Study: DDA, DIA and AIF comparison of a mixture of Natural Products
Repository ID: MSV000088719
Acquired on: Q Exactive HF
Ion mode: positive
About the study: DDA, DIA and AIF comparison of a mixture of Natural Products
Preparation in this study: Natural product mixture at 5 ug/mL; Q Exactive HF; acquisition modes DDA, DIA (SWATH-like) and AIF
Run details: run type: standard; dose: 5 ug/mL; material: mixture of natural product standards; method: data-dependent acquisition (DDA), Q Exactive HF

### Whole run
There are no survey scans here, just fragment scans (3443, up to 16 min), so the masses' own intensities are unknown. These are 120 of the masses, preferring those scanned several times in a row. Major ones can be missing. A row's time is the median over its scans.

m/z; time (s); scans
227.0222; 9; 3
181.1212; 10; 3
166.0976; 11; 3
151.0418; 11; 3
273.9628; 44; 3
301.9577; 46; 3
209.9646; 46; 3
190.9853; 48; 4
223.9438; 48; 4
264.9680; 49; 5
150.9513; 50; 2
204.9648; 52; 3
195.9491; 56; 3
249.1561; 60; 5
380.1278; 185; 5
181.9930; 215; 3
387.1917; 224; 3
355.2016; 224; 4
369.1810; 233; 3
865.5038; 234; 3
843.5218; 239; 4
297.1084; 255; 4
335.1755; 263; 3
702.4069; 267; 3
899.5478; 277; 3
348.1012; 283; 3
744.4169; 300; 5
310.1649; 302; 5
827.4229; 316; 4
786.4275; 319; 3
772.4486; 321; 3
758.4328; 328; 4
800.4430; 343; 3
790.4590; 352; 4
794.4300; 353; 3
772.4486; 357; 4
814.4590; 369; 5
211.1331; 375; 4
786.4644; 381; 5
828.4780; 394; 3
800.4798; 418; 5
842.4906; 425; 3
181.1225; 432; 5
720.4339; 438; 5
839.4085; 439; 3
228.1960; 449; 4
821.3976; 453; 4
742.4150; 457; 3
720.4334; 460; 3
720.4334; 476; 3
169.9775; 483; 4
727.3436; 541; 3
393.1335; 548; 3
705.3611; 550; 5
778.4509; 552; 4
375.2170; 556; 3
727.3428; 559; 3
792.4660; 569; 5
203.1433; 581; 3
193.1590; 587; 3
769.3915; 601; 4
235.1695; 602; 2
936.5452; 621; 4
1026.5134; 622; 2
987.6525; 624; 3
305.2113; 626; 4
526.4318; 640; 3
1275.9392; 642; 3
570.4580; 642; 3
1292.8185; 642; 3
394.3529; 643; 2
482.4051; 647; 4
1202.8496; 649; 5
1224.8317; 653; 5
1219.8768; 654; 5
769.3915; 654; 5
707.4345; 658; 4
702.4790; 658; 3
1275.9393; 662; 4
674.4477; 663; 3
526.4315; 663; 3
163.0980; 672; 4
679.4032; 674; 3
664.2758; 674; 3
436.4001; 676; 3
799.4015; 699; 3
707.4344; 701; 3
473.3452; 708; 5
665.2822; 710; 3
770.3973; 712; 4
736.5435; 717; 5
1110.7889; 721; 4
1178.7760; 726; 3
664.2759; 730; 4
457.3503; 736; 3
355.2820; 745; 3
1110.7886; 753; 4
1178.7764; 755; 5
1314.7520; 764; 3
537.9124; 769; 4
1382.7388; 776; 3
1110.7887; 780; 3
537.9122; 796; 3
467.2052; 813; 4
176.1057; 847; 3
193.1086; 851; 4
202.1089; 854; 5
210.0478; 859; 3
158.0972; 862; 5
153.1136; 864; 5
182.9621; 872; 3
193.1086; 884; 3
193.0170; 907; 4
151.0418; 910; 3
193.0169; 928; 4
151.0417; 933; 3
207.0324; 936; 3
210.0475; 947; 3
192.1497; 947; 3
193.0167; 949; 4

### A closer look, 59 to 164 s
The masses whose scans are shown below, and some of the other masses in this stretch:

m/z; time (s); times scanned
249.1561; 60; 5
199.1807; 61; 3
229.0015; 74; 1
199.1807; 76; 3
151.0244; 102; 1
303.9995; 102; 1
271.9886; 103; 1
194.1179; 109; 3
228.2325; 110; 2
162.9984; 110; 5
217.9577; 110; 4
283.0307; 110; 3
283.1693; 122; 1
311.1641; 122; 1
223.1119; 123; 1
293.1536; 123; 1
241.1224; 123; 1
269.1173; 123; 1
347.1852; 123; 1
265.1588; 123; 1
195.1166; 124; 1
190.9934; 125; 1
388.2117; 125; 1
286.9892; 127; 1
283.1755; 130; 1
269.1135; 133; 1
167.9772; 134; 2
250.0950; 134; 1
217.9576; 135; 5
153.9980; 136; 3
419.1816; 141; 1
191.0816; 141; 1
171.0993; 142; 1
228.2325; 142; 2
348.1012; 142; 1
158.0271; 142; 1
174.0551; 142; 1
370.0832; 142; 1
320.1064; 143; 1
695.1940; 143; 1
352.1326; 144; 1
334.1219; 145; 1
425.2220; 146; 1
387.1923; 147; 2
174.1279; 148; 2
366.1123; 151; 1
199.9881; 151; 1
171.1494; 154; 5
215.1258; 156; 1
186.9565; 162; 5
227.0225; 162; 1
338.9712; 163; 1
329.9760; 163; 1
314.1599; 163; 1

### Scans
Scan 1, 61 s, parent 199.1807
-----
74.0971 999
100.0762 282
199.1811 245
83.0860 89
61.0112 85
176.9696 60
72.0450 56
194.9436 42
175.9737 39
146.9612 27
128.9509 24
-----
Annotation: Likely formula C11H22N2O ([M+H]+, ion C11H23N2O+).
Peak assignments:
m/z 72.0450 C3H6NO+
m/z 74.0971 C4H12N+
m/z 83.0860 C6H11+
m/z 100.0762 C5H10NO+ (loss of C6H13N)
m/z 199.1811 C11H23N2O+ precursor
Chance of each structure for C11H22N2O [M+H]+:
3-cyclohexyl-1,1-diethylurea, CCN(CC)C(=O)NC1CCCCC1 0.20
something else 0.80

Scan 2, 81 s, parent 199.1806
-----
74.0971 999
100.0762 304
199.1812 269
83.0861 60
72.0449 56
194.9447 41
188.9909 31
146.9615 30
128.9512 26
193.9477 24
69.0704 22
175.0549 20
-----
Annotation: Likely formula C11H22N2O ([M+H]+, ion C11H23N2O+).
Peak assignments:
m/z 72.0449 C3H6NO+
m/z 74.0971 C4H12N+
m/z 83.0861 C6H11+
m/z 100.0762 C5H10NO+ (loss of C6H13N)
m/z 199.1812 C11H23N2O+ precursor
Chance of each structure for C11H22N2O [M+H]+:
3-cyclohexyl-1,1-diethylurea, CCN(CC)C(=O)NC1CCCCC1 0.20
something else 0.80

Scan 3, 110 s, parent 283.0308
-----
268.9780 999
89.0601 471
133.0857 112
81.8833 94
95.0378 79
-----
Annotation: Formula: undetermined. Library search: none.

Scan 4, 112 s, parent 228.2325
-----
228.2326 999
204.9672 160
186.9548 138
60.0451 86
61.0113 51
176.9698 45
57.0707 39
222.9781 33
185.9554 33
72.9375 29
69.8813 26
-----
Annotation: Best ion formula, uncertain: C14H30NO+.

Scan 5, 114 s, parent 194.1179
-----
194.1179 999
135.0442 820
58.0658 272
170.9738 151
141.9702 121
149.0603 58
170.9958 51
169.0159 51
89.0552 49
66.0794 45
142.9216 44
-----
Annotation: Best ion formula, uncertain: C11H16NO2+. This spectrum alone may not be enough to confirm it.
Peak assignments:
m/z 58.0658 C3H8N+
m/z 135.0442 C8H7O2+ (loss of C3H9N)
m/z 149.0603 C9H9O2+ (loss of C2H7N)
m/z 194.1179 C11H16NO2+ precursor
Chance of each structure for C11H15NO2 [M+H]+:
Butyl 4-aminobenzoate, CCCCOC(=O)c1ccc(N)cc1 0.17
something else 0.83

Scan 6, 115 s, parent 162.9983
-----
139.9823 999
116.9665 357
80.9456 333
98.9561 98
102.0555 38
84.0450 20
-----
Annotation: Reads as inorganic or metal-containing ion.

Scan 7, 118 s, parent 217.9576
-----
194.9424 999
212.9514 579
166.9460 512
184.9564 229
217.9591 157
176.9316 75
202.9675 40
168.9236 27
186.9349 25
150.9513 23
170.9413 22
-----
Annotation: Reads as inorganic or metal-containing ion.

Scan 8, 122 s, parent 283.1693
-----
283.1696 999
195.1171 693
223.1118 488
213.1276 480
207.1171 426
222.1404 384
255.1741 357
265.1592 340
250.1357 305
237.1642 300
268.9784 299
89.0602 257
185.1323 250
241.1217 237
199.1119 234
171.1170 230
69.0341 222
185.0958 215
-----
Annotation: Composition C19H23O2+; not identified further.
Peak assignments:
m/z 69.0341 C4H5O+
m/z 171.1170 C13H15+
m/z 185.0958 C13H13O+ (loss of C6H10O)
m/z 185.1323 C14H17+ (loss of C5H6O2)
m/z 195.1171 C15H15+ (loss of C4H8O2)
m/z 199.1119 C14H15O+ (loss of C5H8O)
m/z 207.1171 C16H15+ (loss of C3H8O2)
m/z 213.1276 C15H17O+ (loss of C4H6O)
m/z 222.1404 C17H18+•
m/z 223.1118 C16H15O+ (loss of C3H8O)
m/z 237.1642 C18H21+ (loss of CH2O2)
m/z 250.1357 C18H18O+•
m/z 255.1741 C18H23O+ (loss of CO)
m/z 265.1592 C19H21O+ (loss of H2O)
m/z 283.1696 C19H23O2+ precursor

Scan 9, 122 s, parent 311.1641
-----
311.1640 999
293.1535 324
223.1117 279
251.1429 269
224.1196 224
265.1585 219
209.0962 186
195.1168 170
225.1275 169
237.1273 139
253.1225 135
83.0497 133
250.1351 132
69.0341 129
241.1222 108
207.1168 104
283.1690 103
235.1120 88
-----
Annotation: Composition C20H23O3+; not identified further.
Peak assignments:
m/z 69.0341 C4H5O+
m/z 83.0497 C5H7O+
m/z 195.1168 C15H15+
m/z 207.1168 C16H15+
m/z 209.0962 C15H13O+
m/z 223.1117 C16H15O+ (loss of C4H8O2)
m/z 224.1196 C16H16O+•
m/z 225.1275 C16H17O+ (loss of C4H6O2)
m/z 235.1120 C17H15O+ (loss of C3H8O2)
m/z 237.1273 C17H17O+ (loss of C3H6O2)
m/z 241.1222 C16H17O2+ (loss of C4H6O)
m/z 250.1351 C18H18O+•
m/z 251.1429 C18H19O+ (loss of C2H4O2)
m/z 253.1225 C17H17O2+ (loss of C3H6O)
m/z 265.1585 C19H21O+ (loss of CH2O2)
m/z 283.1690 C19H23O2+ (loss of CO)
m/z 293.1535 C20H21O2+ (loss of H2O)
m/z 311.1640 C20H23O3+ precursor

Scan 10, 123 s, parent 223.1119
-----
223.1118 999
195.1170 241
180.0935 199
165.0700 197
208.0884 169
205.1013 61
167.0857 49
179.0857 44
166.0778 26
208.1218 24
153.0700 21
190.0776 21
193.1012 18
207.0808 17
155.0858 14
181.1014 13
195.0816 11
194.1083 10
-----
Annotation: Composition C16H15O+; not identified further.
Peak assignments:
m/z 153.0700 C12H9+ (loss of C4H6O)
m/z 155.0858 C12H11+ (loss of C4H4O)
m/z 165.0700 C13H9+ (loss of C3H6O)
m/z 166.0778 C13H10+•
m/z 167.0857 C13H11+ (loss of C3H4O)
m/z 179.0857 C14H11+ (loss of C2H4O)
m/z 180.0935 C14H12+•
m/z 181.1014 C14H13+ (loss of C2H2O)
m/z 193.1012 C15H13+ (loss of CH2O)
m/z 195.0816 C14H11O+ (loss of C2H4)
m/z 195.1170 C15H15+ (loss of CO)
m/z 205.1013 C16H13+ (loss of H2O)
m/z 207.0808 C15H11O+ (loss of CH4)
m/z 208.0884 C15H12O+•
m/z 223.1118 C16H15O+ precursor

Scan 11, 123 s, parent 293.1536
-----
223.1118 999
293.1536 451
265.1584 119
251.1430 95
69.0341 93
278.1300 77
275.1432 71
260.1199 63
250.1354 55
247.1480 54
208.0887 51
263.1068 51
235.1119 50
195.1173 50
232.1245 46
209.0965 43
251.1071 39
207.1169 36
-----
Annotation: Composition C20H21O2+; not identified further.
Peak assignments:
m/z 69.0341 C4H5O+
m/z 195.1173 C15H15+ (loss of C5H6O2)
m/z 209.0965 C15H13O+ (loss of C5H8O)
m/z 223.1118 C16H15O+ (loss of C4H6O)
m/z 235.1119 C17H15O+ (loss of C3H6O)
m/z 247.1480 C19H19+ (loss of CH2O2)
m/z 251.1430 C18H19O+ (loss of C2H2O)
m/z 263.1068 C18H15O2+ (loss of C2H6)
m/z 265.1584 C19H21O+ (loss of CO)
m/z 275.1432 C20H19O+ (loss of H2O)
m/z 293.1536 C20H21O2+ precursor

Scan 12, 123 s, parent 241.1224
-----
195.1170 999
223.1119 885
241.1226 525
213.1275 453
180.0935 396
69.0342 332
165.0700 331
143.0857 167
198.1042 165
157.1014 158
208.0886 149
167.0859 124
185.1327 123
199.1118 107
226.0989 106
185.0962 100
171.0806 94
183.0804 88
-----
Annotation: Composition C16H17O2+; not identified further.
Peak assignments:
m/z 69.0342 C4H5O+
m/z 143.0857 C11H11+ (loss of C5H6O2)
m/z 157.1014 C12H13+ (loss of C4H4O2)
m/z 165.0700 C13H9+ (loss of C3H8O2)
m/z 167.0859 C13H11+ (loss of C3H6O2)
m/z 171.0806 C12H11O+ (loss of C4H6O)
m/z 180.0935 C14H12+•
m/z 183.0804 C13H11O+ (loss of C3H6O)
m/z 185.0962 C13H13O+ (loss of C3H4O)
m/z 185.1327 C14H17+ (loss of C2O2)
m/z 195.1170 C15H15+ (loss of CH2O2)
m/z 198.1042 C14H14O+•
m/z 199.1118 C14H15O+ (loss of C2H2O)
m/z 208.0886 C15H12O+•
m/z 213.1275 C15H17O+ (loss of CO)
m/z 223.1119 C16H15O+ (loss of H2O)
m/z 226.0989 C15H14O2+•
m/z 241.1226 C16H17O2+ precursor

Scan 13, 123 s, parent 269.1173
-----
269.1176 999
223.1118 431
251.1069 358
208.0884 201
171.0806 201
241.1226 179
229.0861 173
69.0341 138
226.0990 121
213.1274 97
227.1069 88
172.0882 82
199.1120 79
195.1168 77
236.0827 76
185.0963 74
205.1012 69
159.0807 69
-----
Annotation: Composition C17H17O3+; not identified further.
Peak assignments:
m/z 69.0341 C4H5O+
m/z 159.0807 C11H11O+
m/z 171.0806 C12H11O+ (loss of C5H6O2)
m/z 172.0882 C12H12O+•
m/z 185.0963 C13H13O+ (loss of C4H4O2)
m/z 195.1168 C15H15+ (loss of C2H2O3)
m/z 199.1120 C14H15O+ (loss of C3H2O2)
m/z 205.1012 C16H13+ (loss of CH2O2 + H2O)
m/z 208.0884 C15H12O+•
m/z 213.1274 C15H17O+ (loss of C2O2)
m/z 223.1118 C16H15O+ (loss of CH2O2)
m/z 226.0990 C15H14O2+•
m/z 227.1069 C15H15O2+ (loss of C2H2O)
m/z 229.0861 C14H13O3+ (loss of C3H4)
m/z 236.0827 C16H12O2+•
m/z 241.1226 C16H17O2+ (loss of CO)
m/z 251.1069 C17H15O2+ (loss of H2O)
m/z 269.1176 C17H17O3+ precursor

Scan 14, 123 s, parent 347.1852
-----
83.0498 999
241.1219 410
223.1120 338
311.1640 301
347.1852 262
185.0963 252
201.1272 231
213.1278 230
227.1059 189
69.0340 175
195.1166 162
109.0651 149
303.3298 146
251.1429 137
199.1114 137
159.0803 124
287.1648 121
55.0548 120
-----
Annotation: Composition C20H27O5+; not identified further.
Peak assignments:
m/z 55.0548 C4H7+
m/z 69.0340 C4H5O+
m/z 83.0498 C5H7O+
m/z 109.0651 C7H9O+
m/z 159.0803 C11H11O+
m/z 185.0963 C13H13O+
m/z 195.1166 C15H15+
m/z 199.1114 C14H15O+
m/z 201.1272 C14H17O+
m/z 213.1278 C15H17O+
m/z 241.1219 C16H17O2+
m/z 251.1429 C18H19O+
m/z 287.1648 C18H23O3+ (loss of C2H4O2)
m/z 311.1640 C20H23O3+ (loss of 2 H2O)
m/z 347.1852 C20H27O5+ precursor

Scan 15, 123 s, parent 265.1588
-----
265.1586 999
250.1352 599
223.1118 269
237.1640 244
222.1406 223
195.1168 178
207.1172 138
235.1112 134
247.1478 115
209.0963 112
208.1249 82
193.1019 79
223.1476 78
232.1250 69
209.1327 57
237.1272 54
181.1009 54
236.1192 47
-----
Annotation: Composition C19H21O+; not identified further.
Peak assignments:
m/z 181.1009 C14H13+ (loss of C5H8O)
m/z 193.1019 C15H13+ (loss of C4H8O)
m/z 195.1168 C15H15+ (loss of C4H6O)
m/z 207.1172 C16H15+ (loss of C3H6O)
m/z 208.1249 C16H16+•
m/z 209.0963 C15H13O+ (loss of C4H8)
m/z 209.1327 C16H17+ (loss of C3H4O)
m/z 222.1406 C17H18+•
m/z 223.1118 C16H15O+ (loss of C3H6)
m/z 223.1476 C17H19+ (loss of C2H2O)
m/z 232.1250 C18H16+•
m/z 235.1112 C17H15O+ (loss of C2H6)
m/z 237.1272 C17H17O+ (loss of C2H4)
m/z 237.1640 C18H21+ (loss of CO)
m/z 247.1478 C19H19+ (loss of H2O)
m/z 250.1352 C18H18O+•
m/z 265.1586 C19H21O+ precursor

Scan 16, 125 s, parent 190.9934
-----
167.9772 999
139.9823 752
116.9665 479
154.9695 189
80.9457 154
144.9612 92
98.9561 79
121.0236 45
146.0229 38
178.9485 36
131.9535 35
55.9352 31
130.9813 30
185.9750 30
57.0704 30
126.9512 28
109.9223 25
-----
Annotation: Reads as inorganic or metal-containing ion.

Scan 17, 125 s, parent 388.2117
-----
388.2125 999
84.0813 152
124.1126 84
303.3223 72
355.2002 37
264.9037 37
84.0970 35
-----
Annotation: Best ion formula, uncertain: C22H30NO5+. This scan alone may not settle the call.
Peak assignments:
m/z 84.0813 C5H10N+
m/z 124.1126 C8H14N+
m/z 388.2125 C22H30NO5+ precursor

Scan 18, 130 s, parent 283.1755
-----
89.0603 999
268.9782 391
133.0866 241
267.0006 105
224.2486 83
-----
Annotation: Best structure, with high confidence: Hexaethylene glycol, OCCOCCOCCOCCOCCOCCO (C12H26O7, [M+H]+).
Peak assignments:
m/z 89.0603 C4H9O2+
m/z 133.0866 C6H13O3+
Chance of each structure for C12H26O7 [M+H]+:
Hexaethylene glycol, OCCOCCOCCOCCOCCOCCO 0.90
something else 0.10

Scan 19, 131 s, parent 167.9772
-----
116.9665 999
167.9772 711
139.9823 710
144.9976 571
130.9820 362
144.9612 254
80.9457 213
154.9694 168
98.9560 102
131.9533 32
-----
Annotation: Reads as inorganic or metal-containing ion.

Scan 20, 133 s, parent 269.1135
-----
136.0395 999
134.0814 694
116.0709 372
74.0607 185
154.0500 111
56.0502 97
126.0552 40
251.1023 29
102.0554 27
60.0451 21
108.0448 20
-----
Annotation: Likely formula C12H16N2O5 ([M+H]+, ion C12H17N2O5+).
Peak assignments:
m/z 56.0502 C3H6N+
m/z 74.0607 C3H8NO+
m/z 116.0709 C5H10NO2+
m/z 126.0552 C6H8NO2+
m/z 134.0814 C5H12NO3+
m/z 136.0395 C7H6NO2+
m/z 154.0500 C7H8NO3+
Chance of each structure for C12H16N2O5 [M+H]+:
COC(=O)C(NC(=O)c1cccc(N)c1O)C(C)O (in silico) 0.20
something else 0.80

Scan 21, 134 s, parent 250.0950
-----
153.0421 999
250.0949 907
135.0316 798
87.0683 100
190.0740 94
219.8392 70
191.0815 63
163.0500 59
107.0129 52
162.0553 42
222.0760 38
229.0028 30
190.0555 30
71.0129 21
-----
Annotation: Likely calcium adduct ion: CaC6H18N4O4+.

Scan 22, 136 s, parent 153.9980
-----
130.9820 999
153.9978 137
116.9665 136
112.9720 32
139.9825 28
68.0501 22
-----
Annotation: Reads as inorganic or metal-containing ion.

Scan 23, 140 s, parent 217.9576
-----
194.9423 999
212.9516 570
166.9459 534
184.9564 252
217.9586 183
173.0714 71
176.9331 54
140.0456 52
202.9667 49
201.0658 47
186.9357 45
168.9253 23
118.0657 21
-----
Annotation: Reads as inorganic or metal-containing ion.

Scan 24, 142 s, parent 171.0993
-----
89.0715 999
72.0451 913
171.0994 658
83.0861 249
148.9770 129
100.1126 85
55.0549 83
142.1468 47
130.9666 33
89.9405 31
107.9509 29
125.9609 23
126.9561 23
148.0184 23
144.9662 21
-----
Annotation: Formula: undetermined. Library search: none.

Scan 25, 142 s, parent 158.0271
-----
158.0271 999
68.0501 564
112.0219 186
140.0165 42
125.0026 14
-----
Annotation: Likely formula C6H7NO2S ([M+H]+, ion C6H8NO2S+).
Peak assignments:
m/z 68.0501 C4H6N+ (loss of C2H2O2S)
m/z 112.0219 C5H6NS+ (loss of CH2O2)
m/z 140.0165 C6H6NOS+ (loss of H2O)
m/z 158.0271 C6H8NO2S+ precursor

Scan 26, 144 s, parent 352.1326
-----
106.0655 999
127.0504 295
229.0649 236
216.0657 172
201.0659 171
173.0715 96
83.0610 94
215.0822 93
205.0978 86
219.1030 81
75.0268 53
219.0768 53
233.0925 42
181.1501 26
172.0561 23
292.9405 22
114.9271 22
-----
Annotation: Ranked ion formulas (unconfirmed): C16H22N3O4S+ 0.87. Under C16H22N3O4S+: assigned product ions: 233.0925 C12H13N2O3+, 229.0649 C9H13N2O3S+, 219.0768 C11H11N2O3+, 216.0657 C12H10NO3+, 215.0822 C12H11N2O2+, 205.0978 C11H13N2O2+, 201.0659 C11H9N2O2+, 173.0715 C10H9N2O+, 127.0504 C5H7N2O2+, 106.0655 C7H8N+, 83.0610 C4H7N2+, 75.0268 C3H7S+. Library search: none.

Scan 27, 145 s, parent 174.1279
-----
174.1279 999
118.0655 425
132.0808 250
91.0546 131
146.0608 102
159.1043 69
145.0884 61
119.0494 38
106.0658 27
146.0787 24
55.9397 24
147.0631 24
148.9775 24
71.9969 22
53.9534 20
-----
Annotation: [M+H]+ of C12H15N, probably 2,2,4-Trimethyl-1,2-dihydroquinoline, CC1=CC(C)(C)Nc2ccccc21.
Peak assignments:
m/z 91.0546 C7H7+ (loss of C5H9N)
m/z 106.0658 C7H8N+ (loss of C5H8)
m/z 118.0655 C8H8N+ (loss of C4H8)
m/z 132.0808 C9H10N+ (loss of C3H6)
m/z 145.0884 C10H11N+•
m/z 159.1043 C11H13N+•
m/z 174.1279 C12H16N+ precursor
Chance of each structure for C12H15N [M+H]+:
2,2,4-Trimethyl-1,2-dihydroquinoline, CC1=CC(C)(C)Nc2ccccc21 0.75
something else 0.25

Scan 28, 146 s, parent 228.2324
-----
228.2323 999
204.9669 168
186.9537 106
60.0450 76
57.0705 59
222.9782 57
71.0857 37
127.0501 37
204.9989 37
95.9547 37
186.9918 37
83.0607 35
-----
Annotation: Best ion formula, uncertain: C14H30NO+.

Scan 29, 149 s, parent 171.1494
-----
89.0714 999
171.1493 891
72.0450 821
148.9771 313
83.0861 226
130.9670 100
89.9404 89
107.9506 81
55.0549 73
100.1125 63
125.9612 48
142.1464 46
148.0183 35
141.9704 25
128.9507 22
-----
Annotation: Likely formula C9H18N2O ([M+H]+, ion C9H19N2O+).
Peak assignments:
m/z 55.0549 C4H7+
m/z 72.0450 C3H6NO+ (loss of C6H13N)
m/z 83.0861 C6H11+ (loss of C3H8N2O)
m/z 89.0714 C3H9N2O+ (loss of C6H10)
m/z 100.1125 C6H14N+ (loss of C3H5NO)
m/z 171.1493 C9H19N2O+ precursor
Chance of each structure for C9H18N2O [M+H]+:
3-Cyclohexyl-1,1-dimethylurea, CN(C)C(=O)NC1CCCCC1 0.49
something else 0.51

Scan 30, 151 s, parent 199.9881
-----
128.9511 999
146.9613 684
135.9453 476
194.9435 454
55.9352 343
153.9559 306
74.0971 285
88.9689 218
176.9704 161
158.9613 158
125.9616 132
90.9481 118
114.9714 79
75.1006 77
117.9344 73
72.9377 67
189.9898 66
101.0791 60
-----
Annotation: Reads as inorganic or metal-containing ion.

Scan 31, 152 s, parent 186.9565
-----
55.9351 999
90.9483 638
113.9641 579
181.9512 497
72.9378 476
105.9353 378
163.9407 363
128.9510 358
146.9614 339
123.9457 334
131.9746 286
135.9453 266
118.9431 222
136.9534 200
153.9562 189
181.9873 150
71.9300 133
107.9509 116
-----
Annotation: Reads as inorganic or metal-containing ion.

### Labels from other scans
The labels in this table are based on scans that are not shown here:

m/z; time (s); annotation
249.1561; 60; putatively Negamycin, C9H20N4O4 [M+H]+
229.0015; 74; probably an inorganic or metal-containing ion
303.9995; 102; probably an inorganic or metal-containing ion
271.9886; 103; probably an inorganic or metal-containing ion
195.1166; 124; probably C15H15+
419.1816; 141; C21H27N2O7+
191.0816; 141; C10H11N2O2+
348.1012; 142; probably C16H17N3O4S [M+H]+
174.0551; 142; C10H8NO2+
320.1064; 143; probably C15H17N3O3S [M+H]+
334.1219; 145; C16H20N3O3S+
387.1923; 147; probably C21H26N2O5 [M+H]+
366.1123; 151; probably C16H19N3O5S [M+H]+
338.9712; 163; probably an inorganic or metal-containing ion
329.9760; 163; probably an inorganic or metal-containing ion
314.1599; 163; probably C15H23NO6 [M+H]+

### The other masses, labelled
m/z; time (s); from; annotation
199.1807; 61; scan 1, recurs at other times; probably C11H22N2O [M+H]+ (perhaps background, or a peak's tail)
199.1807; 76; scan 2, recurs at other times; probably C11H22N2O [M+H]+ (perhaps background, or a peak's tail)
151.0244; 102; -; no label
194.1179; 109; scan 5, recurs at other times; tentatively C11H16NO2+ (perhaps background, or a peak's tail)
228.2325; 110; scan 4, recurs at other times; tentatively C14H30NO+ (perhaps background, or a peak's tail)
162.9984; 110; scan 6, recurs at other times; probably an inorganic or metal-containing ion (perhaps background, or a peak's tail)
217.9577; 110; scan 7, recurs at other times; probably an inorganic or metal-containing ion (perhaps background, or a peak's tail)
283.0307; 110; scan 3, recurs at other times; no label (perhaps background, or a peak's tail)
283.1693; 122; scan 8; C19H23O2+
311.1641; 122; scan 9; C20H23O3+
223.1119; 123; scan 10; C16H15O+
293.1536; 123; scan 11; C20H21O2+
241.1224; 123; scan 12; C16H17O2+
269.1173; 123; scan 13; C17H17O3+
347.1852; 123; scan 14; C20H27O5+
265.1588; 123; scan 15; C19H21O+
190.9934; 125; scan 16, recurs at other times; probably an inorganic or metal-containing ion (perhaps background, or a peak's tail)
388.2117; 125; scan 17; tentatively C22H30NO5+
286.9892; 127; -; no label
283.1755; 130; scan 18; Hexaethylene glycol, C12H26O7 [M+H]+, usually a lab contaminant
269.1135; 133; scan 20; probably C12H16N2O5 [M+H]+
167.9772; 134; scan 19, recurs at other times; probably an inorganic or metal-containing ion (perhaps background, or a peak's tail)
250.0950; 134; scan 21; probably a calcium adduct ion
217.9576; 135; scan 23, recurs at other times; probably an inorganic or metal-containing ion (perhaps background, or a peak's tail)
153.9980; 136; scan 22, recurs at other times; probably an inorganic or metal-containing ion (perhaps background, or a peak's tail)
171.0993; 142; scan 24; no label
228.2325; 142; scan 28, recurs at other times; tentatively C14H30NO+ (perhaps background, or a peak's tail)
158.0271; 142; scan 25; probably C6H7NO2S [M+H]+
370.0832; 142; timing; probably [M+Na]+ of the molecule that gives 348.1012 (C16H17N3O4S)
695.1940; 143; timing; probably [2M+H]+ of the molecule that gives 348.1012 (C16H17N3O4S)
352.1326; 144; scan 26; no label
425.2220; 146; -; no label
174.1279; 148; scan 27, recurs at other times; likely 2,2,4-Trimethyl-1,2-dihydroquinoline, C12H15N [M+H]+, usually a lab contaminant (perhaps background, or a peak's tail)
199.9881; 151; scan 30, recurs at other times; probably an inorganic or metal-containing ion (perhaps background, or a peak's tail)
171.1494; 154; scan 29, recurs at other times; probably C9H18N2O [M+H]+ (perhaps background, or a peak's tail)
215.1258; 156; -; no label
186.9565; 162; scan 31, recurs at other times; probably an inorganic or metal-containing ion (perhaps background, or a peak's tail)
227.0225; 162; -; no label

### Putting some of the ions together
- At 142 s, 3 masses probably come from one molecule, C16H17N3O4S: 348.1012 [M+H]+, 370.0832 [M+Na]+ and 695.1940 [2M+H]+.